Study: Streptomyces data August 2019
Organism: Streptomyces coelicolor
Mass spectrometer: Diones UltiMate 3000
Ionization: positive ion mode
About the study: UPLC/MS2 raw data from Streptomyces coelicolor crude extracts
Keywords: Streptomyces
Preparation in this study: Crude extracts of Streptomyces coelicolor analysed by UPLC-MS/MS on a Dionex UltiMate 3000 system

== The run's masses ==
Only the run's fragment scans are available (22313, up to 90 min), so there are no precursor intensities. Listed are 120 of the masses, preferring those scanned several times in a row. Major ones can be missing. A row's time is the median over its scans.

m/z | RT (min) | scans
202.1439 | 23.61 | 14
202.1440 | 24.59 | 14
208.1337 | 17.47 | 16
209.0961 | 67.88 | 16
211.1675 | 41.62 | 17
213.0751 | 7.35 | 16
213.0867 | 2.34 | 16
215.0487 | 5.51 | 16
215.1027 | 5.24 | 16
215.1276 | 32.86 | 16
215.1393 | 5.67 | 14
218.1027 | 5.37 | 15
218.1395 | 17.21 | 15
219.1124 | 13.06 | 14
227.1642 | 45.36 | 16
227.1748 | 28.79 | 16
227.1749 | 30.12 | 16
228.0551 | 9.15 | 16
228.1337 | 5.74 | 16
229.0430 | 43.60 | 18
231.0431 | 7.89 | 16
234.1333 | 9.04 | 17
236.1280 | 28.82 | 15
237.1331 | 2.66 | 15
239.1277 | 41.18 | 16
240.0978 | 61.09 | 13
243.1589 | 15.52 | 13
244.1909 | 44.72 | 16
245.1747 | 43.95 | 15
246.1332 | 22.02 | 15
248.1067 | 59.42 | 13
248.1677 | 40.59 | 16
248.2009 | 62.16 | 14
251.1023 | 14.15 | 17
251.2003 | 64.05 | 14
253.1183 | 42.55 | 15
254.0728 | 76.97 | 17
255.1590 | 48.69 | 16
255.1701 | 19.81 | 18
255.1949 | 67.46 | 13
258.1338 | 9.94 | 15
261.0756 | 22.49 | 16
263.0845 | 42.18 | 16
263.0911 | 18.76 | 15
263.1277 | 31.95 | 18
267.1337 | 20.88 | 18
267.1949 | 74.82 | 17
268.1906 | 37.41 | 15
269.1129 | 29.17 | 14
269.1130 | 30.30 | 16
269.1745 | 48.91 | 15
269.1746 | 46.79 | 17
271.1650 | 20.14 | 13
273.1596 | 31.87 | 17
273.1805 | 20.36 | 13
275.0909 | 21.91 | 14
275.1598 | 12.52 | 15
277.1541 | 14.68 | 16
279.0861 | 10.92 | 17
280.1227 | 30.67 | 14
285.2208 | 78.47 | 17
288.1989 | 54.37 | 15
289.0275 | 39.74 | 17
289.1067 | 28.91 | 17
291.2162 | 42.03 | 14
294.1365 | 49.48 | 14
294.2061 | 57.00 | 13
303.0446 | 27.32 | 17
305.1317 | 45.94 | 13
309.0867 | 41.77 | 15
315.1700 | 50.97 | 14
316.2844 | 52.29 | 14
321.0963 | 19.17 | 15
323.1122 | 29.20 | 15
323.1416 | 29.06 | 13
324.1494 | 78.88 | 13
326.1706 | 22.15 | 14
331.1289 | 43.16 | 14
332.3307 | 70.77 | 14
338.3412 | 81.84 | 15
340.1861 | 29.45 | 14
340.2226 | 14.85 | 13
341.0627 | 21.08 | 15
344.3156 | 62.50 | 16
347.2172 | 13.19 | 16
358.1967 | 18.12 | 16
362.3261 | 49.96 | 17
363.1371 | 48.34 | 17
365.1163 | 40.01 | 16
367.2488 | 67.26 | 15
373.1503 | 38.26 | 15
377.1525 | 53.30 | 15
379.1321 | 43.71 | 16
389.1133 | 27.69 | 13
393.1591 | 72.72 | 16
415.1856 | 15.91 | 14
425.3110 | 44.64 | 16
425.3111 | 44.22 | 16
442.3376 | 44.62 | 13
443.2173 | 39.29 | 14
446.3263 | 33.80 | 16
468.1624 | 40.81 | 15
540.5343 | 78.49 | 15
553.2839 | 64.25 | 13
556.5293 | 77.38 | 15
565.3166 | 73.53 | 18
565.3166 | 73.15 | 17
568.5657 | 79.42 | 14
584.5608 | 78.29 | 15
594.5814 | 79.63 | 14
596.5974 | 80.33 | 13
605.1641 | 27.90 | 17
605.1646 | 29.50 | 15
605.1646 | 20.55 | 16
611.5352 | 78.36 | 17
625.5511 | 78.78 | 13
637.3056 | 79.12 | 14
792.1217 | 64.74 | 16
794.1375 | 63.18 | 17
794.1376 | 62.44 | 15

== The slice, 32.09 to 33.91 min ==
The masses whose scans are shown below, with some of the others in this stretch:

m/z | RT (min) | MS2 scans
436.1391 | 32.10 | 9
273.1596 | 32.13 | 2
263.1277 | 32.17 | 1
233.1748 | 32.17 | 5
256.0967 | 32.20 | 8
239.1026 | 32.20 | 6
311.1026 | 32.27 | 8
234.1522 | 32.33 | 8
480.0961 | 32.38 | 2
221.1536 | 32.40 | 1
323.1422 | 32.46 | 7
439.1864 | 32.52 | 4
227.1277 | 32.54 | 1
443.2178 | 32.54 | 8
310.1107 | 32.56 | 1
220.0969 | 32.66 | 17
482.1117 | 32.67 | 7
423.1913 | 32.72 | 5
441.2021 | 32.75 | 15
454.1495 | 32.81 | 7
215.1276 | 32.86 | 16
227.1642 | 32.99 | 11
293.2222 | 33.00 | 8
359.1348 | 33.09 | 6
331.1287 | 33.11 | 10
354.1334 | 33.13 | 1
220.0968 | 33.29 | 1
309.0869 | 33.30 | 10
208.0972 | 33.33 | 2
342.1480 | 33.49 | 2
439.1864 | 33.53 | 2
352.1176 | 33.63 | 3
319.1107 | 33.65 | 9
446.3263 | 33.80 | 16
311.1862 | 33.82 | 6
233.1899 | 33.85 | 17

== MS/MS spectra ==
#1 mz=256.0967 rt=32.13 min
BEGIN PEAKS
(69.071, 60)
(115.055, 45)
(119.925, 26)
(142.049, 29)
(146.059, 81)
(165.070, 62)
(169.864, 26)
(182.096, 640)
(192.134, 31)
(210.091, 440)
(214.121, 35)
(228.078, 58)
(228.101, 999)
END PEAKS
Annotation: Likely formula C15H13NO3 ([M+H]+, ion C15H14NO3+). (p = 0.79).
Fragment ions:
- 228.101 C14H14NO2+ (CO lost)
- 210.091 C14H12NO+ (CH2O2 lost)
- 182.096 C13H12N+ (C2H2O3 lost)
- 165.070 C13H9+ (C2H5NO3 lost)
- 146.059 C9H8NO+ (C6H6O2 lost)
- 115.055 C9H7+ (C6H7NO3 lost)
- 69.071 C5H9+ (C10H5NO3 lost)
Ranked candidates for C15H13NO3 [M+H]+:
- O=Cc1ccc2n1C(Cc1ccccc1)C(=O)OC2: 31%
- not listed: 69%

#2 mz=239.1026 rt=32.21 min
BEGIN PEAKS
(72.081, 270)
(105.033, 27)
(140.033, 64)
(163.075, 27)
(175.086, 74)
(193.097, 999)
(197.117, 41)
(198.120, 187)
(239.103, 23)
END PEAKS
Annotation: Likely formula C11H14N2O4 ([M+H]+, ion C11H15N2O4+). (p = 0.96). Likely class: Carboxylic acids and derivatives.
Fragment ions:
- 239.103 precursor
- 193.097 C10H13N2O2+ (CH2O2 lost)
- 175.086 C10H11N2O+ (CH2O2 + H2O lost)
- 140.033 C6H6NO3+ (C5H9NO lost)
- 72.081 C4H10N+ (C7H5NO4 lost)
Ranked candidates for C11H14N2O4 [M+H]+:
- CC(C)C(NC(=O)c1cccc(=O)[nH]1)C(=O)O: 8%
- CC(C)C(NC(=O)c1ccc[nH]c1=O)C(=O)O: 5%
- not listed: 87%

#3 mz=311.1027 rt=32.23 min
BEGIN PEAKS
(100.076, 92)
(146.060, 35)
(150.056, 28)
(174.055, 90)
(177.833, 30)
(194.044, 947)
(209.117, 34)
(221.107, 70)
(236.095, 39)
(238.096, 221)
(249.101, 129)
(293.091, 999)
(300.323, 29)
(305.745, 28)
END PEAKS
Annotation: Likely formula C17H14N2O4 ([M+H]+, ion C17H15N2O4+). (p = 0.90).
Fragment ions:
- 293.091 C17H13N2O3+ (H2O lost)
- 249.101 C16H13N2O+ (CH2O3 lost)
- 221.107 C15H13N2+ (C2H2O4 lost)
- 194.044 C9H8NO4+ (C8H7N lost)
- 174.055 C10H8NO2+ (C7H7NO2 lost)

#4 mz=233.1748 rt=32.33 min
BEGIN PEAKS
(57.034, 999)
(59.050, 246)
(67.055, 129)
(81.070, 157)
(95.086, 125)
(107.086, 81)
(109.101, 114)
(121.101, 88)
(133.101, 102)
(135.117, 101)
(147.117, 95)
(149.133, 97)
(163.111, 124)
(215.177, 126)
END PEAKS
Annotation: Likely formula C12H24O4 ([M+H]+, ion C12H25O4+). (p = 0.80).
Fragment ions:
- 163.111 C11H15O+
- 149.133 C11H17+
- 147.117 C11H15+
- 135.117 C10H15+
- 133.101 C10H13+
- 121.101 C9H13+
- 109.101 C8H13+
- 107.086 C8H11+
- 95.086 C7H11+
- 81.070 C6H9+
- 67.055 C5H7+
- 59.050 C3H7O+ (C9H18O3 lost)
- 57.034 C3H5O+ (C9H20O3 lost)

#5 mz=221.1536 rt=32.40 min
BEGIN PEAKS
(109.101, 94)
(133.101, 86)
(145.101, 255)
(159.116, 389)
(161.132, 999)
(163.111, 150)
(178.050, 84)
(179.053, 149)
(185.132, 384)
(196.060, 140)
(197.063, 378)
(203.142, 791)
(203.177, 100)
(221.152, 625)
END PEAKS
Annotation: The ion is C14H21O2+. (p = 1.00).
Fragment ions:
- 221.152 precursor
- 203.142 C14H19O+ (H2O lost)
- 185.132 C14H17+ (2 H2O lost)
- 163.111 C11H15O+ (C3H6O lost)
- 161.132 C12H17+ (C2H4O2 lost)
- 159.116 C12H15+ (C2H6O2 lost)
- 145.101 C11H13+ (C3H8O2 lost)
- 133.101 C10H13+ (C4H8O2 lost)
- 109.101 C8H13+ (C6H8O2 lost)

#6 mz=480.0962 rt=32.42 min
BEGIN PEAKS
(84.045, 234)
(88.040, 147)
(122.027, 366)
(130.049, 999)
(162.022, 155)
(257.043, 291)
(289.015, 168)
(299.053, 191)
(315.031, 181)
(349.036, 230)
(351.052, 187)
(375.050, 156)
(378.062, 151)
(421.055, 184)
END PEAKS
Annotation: Likely formula C21H21NO10S ([M+H]+, ion C21H22NO10S+). (p = 0.97). Likely class: Carboxylic acids and derivatives.
Fragment ions:
- 421.055 C19H17O9S+ (C2H5NO lost)
- 351.052 C16H15O7S+ (C5H7NO3 lost)
- 315.031 C16H11O5S+ (C5H11NO5 lost)
- 289.015 C14H9O5S+ (C7H13NO5 lost)
- 257.043 C14H9O5+
- 162.022 C5H8NO3S+
- 130.049 C5H8NO3+
- 122.027 C3H8NO2S+
- 88.040 C3H6NO2+
- 84.045 C4H6NO+

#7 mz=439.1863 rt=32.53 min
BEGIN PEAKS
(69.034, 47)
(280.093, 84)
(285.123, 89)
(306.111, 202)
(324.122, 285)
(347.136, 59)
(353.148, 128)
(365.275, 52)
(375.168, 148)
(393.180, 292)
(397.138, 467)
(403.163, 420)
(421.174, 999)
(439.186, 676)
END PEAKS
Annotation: Ion formula probably C24H27N2O6+. (p = 0.57).
Fragment ions:
- 439.186 precursor
- 421.174 C24H25N2O5+ (H2O lost)
- 403.163 C24H23N2O4+ (2 H2O lost)
- 397.138 C21H21N2O6+ (C3H6 lost)
- 393.180 C23H25N2O4+ (CH2O2 lost)
- 375.168 C23H23N2O3+ (CH2O2 + H2O lost)
- 353.148 C20H21N2O4+ (C4H6O2 lost)
- 347.136 C21H19N2O3+ (C3H8O3 lost)
- 324.122 C19H18NO4+ (C5H9NO2 lost)
- 306.111 C19H16NO3+ (C5H11NO3 lost)
- 285.123 C16H17N2O3+ (C8H10O3 lost)
- 69.034 C4H5O+

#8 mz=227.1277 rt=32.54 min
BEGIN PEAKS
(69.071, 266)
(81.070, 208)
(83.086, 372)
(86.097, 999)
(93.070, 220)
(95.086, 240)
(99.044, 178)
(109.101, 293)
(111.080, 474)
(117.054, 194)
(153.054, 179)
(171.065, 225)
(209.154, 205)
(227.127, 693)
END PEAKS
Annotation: Neutral losses: C4H8 to 171.065, C5H8O4 to 95.086, C6H10O4 to 81.070. Fragments with one fitting formula: 117.054 C5H9O3+, 109.101 C8H13+, 99.044 C5H7O2+, 95.086 C7H11+, 93.070 C7H9+, 86.097 C5H12N+, 83.086 C6H11+, 81.070 C6H9+, 69.071 C5H9+.

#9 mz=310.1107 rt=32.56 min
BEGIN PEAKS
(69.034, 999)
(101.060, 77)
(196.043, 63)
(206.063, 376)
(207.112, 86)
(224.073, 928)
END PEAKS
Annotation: Ion formula probably C15H20NO4S+. (p = 0.52).
Fragment ions:
- 224.073 C11H14NO2S+ (C4H6O2 lost)
- 206.063 C11H12NOS+ (C4H8O3 lost)
- 196.043 C9H10NO2S+ (C6H10O2 lost)
- 101.060 C5H9O2+
- 69.034 C4H5O+

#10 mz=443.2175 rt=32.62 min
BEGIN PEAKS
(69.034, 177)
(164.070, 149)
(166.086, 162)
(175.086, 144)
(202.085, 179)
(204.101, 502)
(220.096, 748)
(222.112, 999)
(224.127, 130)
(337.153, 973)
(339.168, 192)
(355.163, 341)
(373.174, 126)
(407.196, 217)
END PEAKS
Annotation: Ion formula probably C24H31N2O6+. (p = 0.74).
Fragment ions:
- 407.196 C24H27N2O4+ (2 H2O lost)
- 373.174 C20H25N2O5+ (C4H6O lost)
- 355.163 C20H23N2O4+ (C4H8O2 lost)
- 339.168 C20H23N2O3+ (C4H8O3 lost)
- 337.153 C20H21N2O3+ (C4H10O3 lost)
- 224.127 C12H18NO3+
- 222.112 C12H16NO3+
- 220.096 C12H14NO3+
- 204.101 C12H14NO2+
- 202.085 C12H12NO2+
- 175.086 C10H11N2O+
- 166.086 C9H12NO2+
- 164.070 C9H10NO2+
- 69.034 C4H5O+

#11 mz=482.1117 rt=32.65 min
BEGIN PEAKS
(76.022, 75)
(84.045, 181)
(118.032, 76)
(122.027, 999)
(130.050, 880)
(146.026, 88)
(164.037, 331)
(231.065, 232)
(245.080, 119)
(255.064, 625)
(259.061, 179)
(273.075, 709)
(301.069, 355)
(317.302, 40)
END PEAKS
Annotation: Likely formula C21H23NO10S ([M+H]+, ion C21H24NO10S+). (p = 0.98).
Fragment ions:
- 301.069 C16H13O6+ (C5H11NO4S lost)
- 273.075 C15H13O5+
- 259.061 C14H11O5+
- 255.064 C15H11O4+
- 245.080 C14H13O4+
- 231.065 C13H11O4+
- 164.037 C5H10NO3S+
- 146.026 C5H8NO2S+
- 130.050 C5H8NO3+
- 122.027 C3H8NO2S+
- 118.032 C4H8NOS+
- 84.045 C4H6NO+
- 76.022 C2H6NS+
Ranked candidates for C21H23NO10S [M+H]+:
- CC(=O)NC(CSC12CC(CC(=O)O)OC(C)C1(O)C(=O)c1c(O)cccc1C2=O)C(=O)O: 19%
- not listed: 81%

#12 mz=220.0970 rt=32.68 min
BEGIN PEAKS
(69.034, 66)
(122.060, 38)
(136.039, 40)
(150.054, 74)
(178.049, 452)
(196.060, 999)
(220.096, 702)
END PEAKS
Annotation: Ion formula probably C12H14NO3+.

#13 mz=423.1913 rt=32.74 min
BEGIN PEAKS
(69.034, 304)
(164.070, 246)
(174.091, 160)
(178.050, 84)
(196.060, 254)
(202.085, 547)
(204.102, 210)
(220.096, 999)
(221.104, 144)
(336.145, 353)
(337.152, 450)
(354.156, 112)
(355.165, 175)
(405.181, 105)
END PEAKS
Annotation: Likely formula C24H26N2O5 ([M+H]+, ion C24H27N2O5+). (p = 0.91).
Fragment ions:
- 405.181 C24H25N2O4+ (H2O lost)
- 355.165 C20H23N2O4+ (C4H4O lost)
- 354.156 C20H22N2O4+•
- 337.152 C20H21N2O3+ (C4H6O2 lost)
- 336.145 C20H20N2O3+•
- 221.104 C12H15NO3+•
- 220.096 C12H14NO3+
- 204.102 C12H14NO2+
- 202.085 C12H12NO2+
- 196.060 C9H10NO4+
- 178.050 C9H8NO3+
- 174.091 C11H12NO+
- 164.070 C9H10NO2+
- 69.034 C4H5O+

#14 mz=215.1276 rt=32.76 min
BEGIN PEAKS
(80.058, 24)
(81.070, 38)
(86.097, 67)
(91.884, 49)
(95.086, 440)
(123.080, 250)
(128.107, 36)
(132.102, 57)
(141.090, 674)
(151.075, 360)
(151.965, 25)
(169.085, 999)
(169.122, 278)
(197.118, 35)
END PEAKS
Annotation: Likely formula C11H18O4 ([M+H]+, ion C11H19O4+). (p = 0.99).
Fragment ions:
- 169.122 C10H17O2+ (CH2O2 lost)
- 169.085 C9H13O3+ (C2H6O lost)
- 151.075 C9H11O2+
- 141.090 C8H13O2+ (C3H6O2 lost)
- 123.080 C8H11O+ (C3H8O3 lost)
- 95.086 C7H11+ (C4H8O4 lost)

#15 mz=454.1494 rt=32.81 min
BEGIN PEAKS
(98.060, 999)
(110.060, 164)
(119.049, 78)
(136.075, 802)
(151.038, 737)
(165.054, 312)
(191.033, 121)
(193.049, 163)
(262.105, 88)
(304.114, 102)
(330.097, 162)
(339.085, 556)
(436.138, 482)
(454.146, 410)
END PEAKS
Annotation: Ranked ion formulas (unconfirmed): C24H24NO8+, score 0.84. If C24H24NO8+: fragment formulas: 436.138 C24H22NO7+, 339.085 C19H15O6+, 330.097 C17H16NO6+, 262.105 C14H16NO4+, 193.049 C10H9O4+, 191.033 C10H7O4+, 165.054 C9H9O3+, 151.038 C8H7O3+, 136.075 C8H10NO+, 119.049 C8H7O+, 110.060 C6H8NO+, 98.060 C5H8NO+. Neutral losses: H2O to 436.138.

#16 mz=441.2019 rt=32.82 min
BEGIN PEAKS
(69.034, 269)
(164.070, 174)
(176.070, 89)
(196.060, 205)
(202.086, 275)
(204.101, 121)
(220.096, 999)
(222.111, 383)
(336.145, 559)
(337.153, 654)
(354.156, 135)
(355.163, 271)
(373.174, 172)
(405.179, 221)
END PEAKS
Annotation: Ion formula probably C24H29N2O6+. (p = 0.75).
Fragment ions:
- 405.179 C24H25N2O4+ (2 H2O lost)
- 373.174 C20H25N2O5+ (C4H4O lost)
- 355.163 C20H23N2O4+ (C4H6O2 lost)
- 354.156 C20H22N2O4+•
- 337.153 C20H21N2O3+ (C4H8O3 lost)
- 336.145 C17H22NO6+ (C7H7N lost)
- 222.111 C12H16NO3+
- 220.096 C12H14NO3+
- 204.101 C12H14NO2+
- 202.086 C12H12NO2+
- 196.060 C9H10NO4+
- 176.070 C10H10NO2+
- 164.070 C9H10NO2+
- 69.034 C4H5O+

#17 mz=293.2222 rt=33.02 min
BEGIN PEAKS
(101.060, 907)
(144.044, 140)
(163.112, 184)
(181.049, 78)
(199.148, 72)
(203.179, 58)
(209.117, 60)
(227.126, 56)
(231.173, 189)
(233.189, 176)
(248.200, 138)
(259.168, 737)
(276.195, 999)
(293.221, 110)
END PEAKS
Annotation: The ion is C17H29N2O2+. (p = 0.99).
Fragment ions:
- 293.221 precursor
- 276.195 C17H26NO2+ (NH3 lost)
- 248.200 C16H26NO+ (CH3NO lost)
- 233.189 C16H25O+ (CH4N2O lost)
- 231.173 C16H23O+ (CH6N2O lost)
- 203.179 C15H23+ (C2H6N2O2 lost)
- 199.148 C15H19+
- 163.112 C11H15O+ (C6H14N2O lost)
- 144.044 C9H6NO+
- 101.060 C5H9O2+ (C12H20N2 lost)

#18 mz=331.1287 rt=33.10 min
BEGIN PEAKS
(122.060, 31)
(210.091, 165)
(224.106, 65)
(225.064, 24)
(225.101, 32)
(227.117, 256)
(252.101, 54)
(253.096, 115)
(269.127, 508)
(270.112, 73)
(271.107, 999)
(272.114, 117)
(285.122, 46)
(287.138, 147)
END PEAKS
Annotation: Likely formula C17H18N2O5 ([M+H]+, ion C17H19N2O5+). (p = 0.94).
Fragment ions:
- 287.138 C16H19N2O3+ (CO2 lost)
- 285.122 C16H17N2O3+ (CH2O2 lost)
- 272.114 C15H16N2O3+•
- 271.107 C15H15N2O3+ (C2H4O2 lost)
- 270.112 C16H16NO3+ (CH3NO2 lost)
- 269.127 C16H17N2O2+ (CH2O3 lost)
- 253.096 C15H13N2O2+ (C2H6O3 lost)
- 252.101 C16H14NO2+ (CH5NO3 lost)
- 227.117 C14H15N2O+ (C3H4O4 lost)
- 224.106 C15H14NO+ (C2H5NO4 lost)
- 210.091 C14H12NO+ (C3H7NO4 lost)

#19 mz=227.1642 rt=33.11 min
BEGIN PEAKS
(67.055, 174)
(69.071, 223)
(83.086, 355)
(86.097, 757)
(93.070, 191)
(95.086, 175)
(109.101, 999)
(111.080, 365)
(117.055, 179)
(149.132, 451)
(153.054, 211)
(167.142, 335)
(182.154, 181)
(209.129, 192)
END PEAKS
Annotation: Neutral losses: C2H4O2 to 167.142. Fragments with one fitting formula: 149.132 C11H17+, 117.055 C5H9O3+, 111.080 C7H11O+, 109.101 C8H13+, 95.086 C7H11+, 93.070 C7H9+, 83.086 C6H11+, 69.071 C5H9+.

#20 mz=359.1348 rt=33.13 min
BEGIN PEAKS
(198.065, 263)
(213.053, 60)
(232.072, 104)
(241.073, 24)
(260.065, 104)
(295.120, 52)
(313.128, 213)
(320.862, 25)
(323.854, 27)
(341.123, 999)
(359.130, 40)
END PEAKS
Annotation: Likely formula C17H18N4O5 ([M+H]+, ion C17H19N4O5+). (p = 0.98).
Fragment ions:
- 341.123 C17H17N4O4+ (H2O lost)
- 313.128 C16H17N4O3+ (CH2O2 lost)
- 295.120 C16H15N4O2+ (CH2O2 + H2O lost)
- 260.065 C12H10N3O4+ (C5H9NO lost)
- 232.072 C11H10N3O3+ (C6H9NO2 lost)
- 198.065 C11H8N3O+ (C6H11NO4 lost)

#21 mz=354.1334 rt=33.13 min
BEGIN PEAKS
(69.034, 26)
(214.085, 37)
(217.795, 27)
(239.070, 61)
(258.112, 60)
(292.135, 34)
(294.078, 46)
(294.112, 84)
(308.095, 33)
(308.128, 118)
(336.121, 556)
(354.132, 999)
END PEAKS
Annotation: Ion formula probably C20H20NO5+. This scan alone may not settle the call. (p = 0.71).
Fragment ions:
- 354.132 precursor
- 336.121 C20H18NO4+ (H2O lost)
- 308.128 C19H18NO3+ (CH2O2 lost)
- 294.112 C18H16NO3+ (C2H4O2 lost)
- 258.112 C15H16NO3+ (C5H4O2 lost)
- 239.070 C15H11O3+ (C5H9NO2 lost)
- 214.085 C13H12NO2+ (C7H8O3 lost)
- 69.034 C4H5O+

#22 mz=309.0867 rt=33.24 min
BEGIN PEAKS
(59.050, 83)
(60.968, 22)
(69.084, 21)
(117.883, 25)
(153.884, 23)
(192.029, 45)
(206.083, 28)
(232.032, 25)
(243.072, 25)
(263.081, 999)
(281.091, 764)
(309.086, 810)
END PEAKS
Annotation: Tentatively Flazin, O=C(O)c1cc2c([nH]c3ccccc32)c(-c2ccc(CO)o2)n1 (C17H12N2O4, [M+H]+). (p = 0.64).
Fragment ions:
- 309.086 precursor
- 281.091 C16H13N2O3+ (CO lost)
- 263.081 C16H11N2O2+ (CH2O2 lost)
- 192.029 C9H6NO4+ (C8H7N lost)
Ranked candidates for C17H12N2O4 [M+H]+:
- Flazin, O=C(O)c1cc2c([nH]c3ccccc32)c(-c2ccc(CO)o2)n1: 64%
- O=C(O)c1ccc2c(=O)n3c(c(O)c2n1)-c1ccccc1CC3: 3%
- not listed: 33%

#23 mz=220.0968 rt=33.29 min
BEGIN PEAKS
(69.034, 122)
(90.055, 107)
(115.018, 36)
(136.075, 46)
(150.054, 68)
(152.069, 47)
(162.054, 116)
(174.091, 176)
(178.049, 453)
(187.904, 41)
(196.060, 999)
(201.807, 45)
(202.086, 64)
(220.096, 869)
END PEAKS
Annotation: Ion formula probably C12H14NO3+.

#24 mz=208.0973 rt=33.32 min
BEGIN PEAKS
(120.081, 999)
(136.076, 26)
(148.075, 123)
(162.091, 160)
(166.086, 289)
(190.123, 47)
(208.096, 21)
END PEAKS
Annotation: Likely N-acetylphenylalanine, CC(=O)NC(Cc1ccccc1)C(=O)O or a close isomer (C11H13NO3, [M+H]+). (p = 0.75).
Fragment ions:
- 208.096 precursor
- 166.086 C9H12NO2+ (C2H2O lost)
- 162.091 C10H12NO+ (CH2O2 lost)
- 148.075 C9H10NO+ (C2H4O2 lost)
- 120.081 C8H10N+ (C3H4O3 lost)
Ranked candidates for C11H13NO3 [M+H]+:
- N-acetylphenylalanine, CC(=O)NC(Cc1ccccc1)C(=O)O: 46%
- not listed: 54%

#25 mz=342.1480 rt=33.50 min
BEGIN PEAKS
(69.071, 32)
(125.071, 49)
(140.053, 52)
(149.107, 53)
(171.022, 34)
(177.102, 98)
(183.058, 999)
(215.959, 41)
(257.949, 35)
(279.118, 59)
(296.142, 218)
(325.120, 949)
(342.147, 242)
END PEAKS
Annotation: Likely formula C15H23N3O4S ([M+H]+, ion C15H24N3O4S+). (p = 0.99).
Fragment ions:
- 342.147 precursor
- 325.120 C15H21N2O4S+ (NH3 lost)
- 296.142 C14H22N3O2S+ (CH2O2 lost)
- 183.058 C8H11N2OS+ (C7H13NO3 lost)
- 177.102 C10H13N2O+ (C5H11NO3S lost)
- 149.107 C9H13N2+ (C6H11NO4S lost)
- 140.053 C7H10NS+
- 125.071 C6H9N2O+

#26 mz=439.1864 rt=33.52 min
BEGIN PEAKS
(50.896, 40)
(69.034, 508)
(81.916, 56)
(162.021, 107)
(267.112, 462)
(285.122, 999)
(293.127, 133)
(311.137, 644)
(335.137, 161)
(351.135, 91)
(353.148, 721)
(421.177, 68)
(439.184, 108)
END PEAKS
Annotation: Ranked ion formulas (unconfirmed): C24H27N2O6+, score 0.75. If right, neutral C24H26N2O6, [M+H]+. If C24H27N2O6+: assigned ions: 421.177 C24H25N2O5+, 353.148 C20H21N2O4+, 335.137 C20H19N2O3+, 311.137 C18H19N2O3+, 293.127 C18H17N2O2+, 285.122 C16H17N2O3+, 267.112 C16H15N2O2+, 69.034 C4H5O+. Neutral losses: C6H10O4 to 293.127.

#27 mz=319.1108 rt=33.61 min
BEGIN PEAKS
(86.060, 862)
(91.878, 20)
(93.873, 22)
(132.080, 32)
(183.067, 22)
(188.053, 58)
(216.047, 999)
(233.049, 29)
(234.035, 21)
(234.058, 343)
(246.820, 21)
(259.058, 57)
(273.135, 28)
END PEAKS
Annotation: Ion formula probably C16H19N2O3S+. (p = 0.68).
Fragment ions:
- 234.058 C12H12NO2S+ (C4H7NO lost)
- 216.047 C12H10NOS+ (C4H9NO2 lost)
- 188.053 C11H10NS+ (C5H9NO3 lost)
- 86.060 C4H8NO+

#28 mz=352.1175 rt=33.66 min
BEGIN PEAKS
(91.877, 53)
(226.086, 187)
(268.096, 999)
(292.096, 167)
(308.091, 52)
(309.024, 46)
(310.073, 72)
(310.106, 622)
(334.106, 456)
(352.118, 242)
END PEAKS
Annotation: Likely formula C20H17NO5 ([M+H]+, ion C20H18NO5+). (p = 0.88).
Fragment ions:
- 352.118 precursor
- 334.106 C20H16NO4+ (H2O lost)
- 310.106 C18H16NO4+ (C2H2O lost)
- 308.091 C18H14NO4+ (C2H4O lost)
- 292.096 C18H14NO3+ (C2H4O2 lost)
- 268.096 C16H14NO3+ (C4H4O2 lost)
- 226.086 C14H12NO2+ (C6H6O3 lost)

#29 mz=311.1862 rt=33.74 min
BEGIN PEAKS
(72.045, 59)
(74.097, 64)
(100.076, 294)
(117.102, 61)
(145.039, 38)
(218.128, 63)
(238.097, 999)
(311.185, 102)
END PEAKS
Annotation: Likely formula C18H22N4O ([M+H]+, ion C18H23N4O+). (p = 0.85).
Fragment ions:
- 311.185 precursor
- 238.097 C14H12N3O+ (C4H11N lost)
- 218.128 C12H16N3O+ (C6H7N lost)
- 117.102 C5H13N2O+ (C13H10N2 lost)
- 100.076 C5H10NO+
- 74.097 C4H12N+
- 72.045 C3H6NO+
Ranked candidates for C18H22N4O [M+H]+:
- CCN(CC)C(=O)NC(=Nc1ccccc1)Nc1ccccc1 (in silico): 15%
- not listed: 85%

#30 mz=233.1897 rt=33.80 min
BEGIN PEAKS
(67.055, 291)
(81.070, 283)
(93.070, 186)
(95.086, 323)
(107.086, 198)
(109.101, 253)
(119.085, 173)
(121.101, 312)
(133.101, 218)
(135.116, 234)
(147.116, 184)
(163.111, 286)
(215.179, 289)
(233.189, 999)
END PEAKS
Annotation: The ion is C16H25O+. (p = 1.00).
Fragment ions:
- 233.189 precursor
- 215.179 C16H23+ (H2O lost)
- 163.111 C11H15O+ (C5H10 lost)
- 147.116 C11H15+ (C5H10O lost)
- 135.116 C10H15+ (C6H10O lost)
- 133.101 C10H13+ (C6H12O lost)
- 121.101 C9H13+ (C7H12O lost)
- 119.085 C9H11+ (C7H14O lost)
- 109.101 C8H13+ (C8H12O lost)
- 107.086 C8H11+ (C8H14O lost)
- 95.086 C7H11+ (C9H14O lost)
- 93.070 C7H9+ (C9H16O lost)
- 81.070 C6H9+ (C10H16O lost)
- 67.055 C5H7+ (C11H18O lost)

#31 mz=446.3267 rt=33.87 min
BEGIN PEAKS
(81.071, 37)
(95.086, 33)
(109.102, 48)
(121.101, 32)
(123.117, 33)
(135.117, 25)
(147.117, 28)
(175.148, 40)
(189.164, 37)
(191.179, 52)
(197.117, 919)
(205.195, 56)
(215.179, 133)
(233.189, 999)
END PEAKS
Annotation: The ion is C27H44NO4+. (p = 0.98).
Fragment ions:
- 233.189 C16H25O+
- 215.179 C16H23+
- 205.195 C15H25+
- 197.117 C11H17O3+
- 191.179 C14H23+
- 109.102 C8H13+

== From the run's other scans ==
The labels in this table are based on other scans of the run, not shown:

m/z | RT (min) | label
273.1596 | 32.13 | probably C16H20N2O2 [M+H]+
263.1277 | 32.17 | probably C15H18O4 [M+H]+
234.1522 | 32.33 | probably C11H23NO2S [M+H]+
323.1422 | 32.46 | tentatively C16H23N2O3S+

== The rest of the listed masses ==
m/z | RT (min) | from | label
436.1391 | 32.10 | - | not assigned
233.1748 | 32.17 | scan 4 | probably C12H24O4 [M+H]+
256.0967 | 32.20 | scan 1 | probably C15H13NO3 [M+H]+
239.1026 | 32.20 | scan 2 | probably C11H14N2O4 [M+H]+
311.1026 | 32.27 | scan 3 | probably C17H14N2O4 [M+H]+
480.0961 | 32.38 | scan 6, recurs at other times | probably C21H21NO10S [M+H]+ (perhaps background, or a peak's tail)
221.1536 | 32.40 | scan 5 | C14H21O2+
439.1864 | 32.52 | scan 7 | tentatively C24H27N2O6+
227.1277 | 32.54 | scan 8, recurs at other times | not assigned (perhaps background, or a peak's tail)
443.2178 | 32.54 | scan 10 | tentatively C24H31N2O6+
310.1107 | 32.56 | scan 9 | tentatively C15H20NO4S+
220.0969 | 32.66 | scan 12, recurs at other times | tentatively C12H14NO3+ (perhaps background, or a peak's tail)
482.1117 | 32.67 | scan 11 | probably C21H23NO10S [M+H]+
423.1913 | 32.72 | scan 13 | probably C24H26N2O5 [M+H]+
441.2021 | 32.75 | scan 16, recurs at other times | tentatively C24H29N2O6+ (perhaps background, or a peak's tail)
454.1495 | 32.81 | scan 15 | not assigned
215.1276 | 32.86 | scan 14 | probably C11H18O4 [M+H]+
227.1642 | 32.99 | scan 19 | not assigned
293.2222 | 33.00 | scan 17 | C17H29N2O2+
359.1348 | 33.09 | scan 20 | probably C17H18N4O5 [M+H]+
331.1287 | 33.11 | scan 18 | probably C17H18N2O5 [M+H]+
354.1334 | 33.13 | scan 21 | tentatively C20H20NO5+
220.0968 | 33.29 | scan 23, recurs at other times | tentatively C12H14NO3+ (perhaps background, or a peak's tail)
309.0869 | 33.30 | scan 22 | tentatively Flazin, C17H12N2O4 [M+H]+
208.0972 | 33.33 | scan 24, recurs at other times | likely N-acetylphenylalanine or an isomer, C11H13NO3 [M+H]+ (perhaps background, or a peak's tail)
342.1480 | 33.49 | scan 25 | probably C15H23N3O4S [M+H]+
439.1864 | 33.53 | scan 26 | not assigned
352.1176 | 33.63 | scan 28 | probably C20H17NO5 [M+H]+
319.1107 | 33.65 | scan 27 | tentatively C16H19N2O3S+
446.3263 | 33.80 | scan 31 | C27H44NO4+
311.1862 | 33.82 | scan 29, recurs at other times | probably C18H22N4O [M+H]+ (perhaps background, or a peak's tail)
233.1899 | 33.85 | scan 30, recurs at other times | C16H25O+ (perhaps background, or a peak's tail)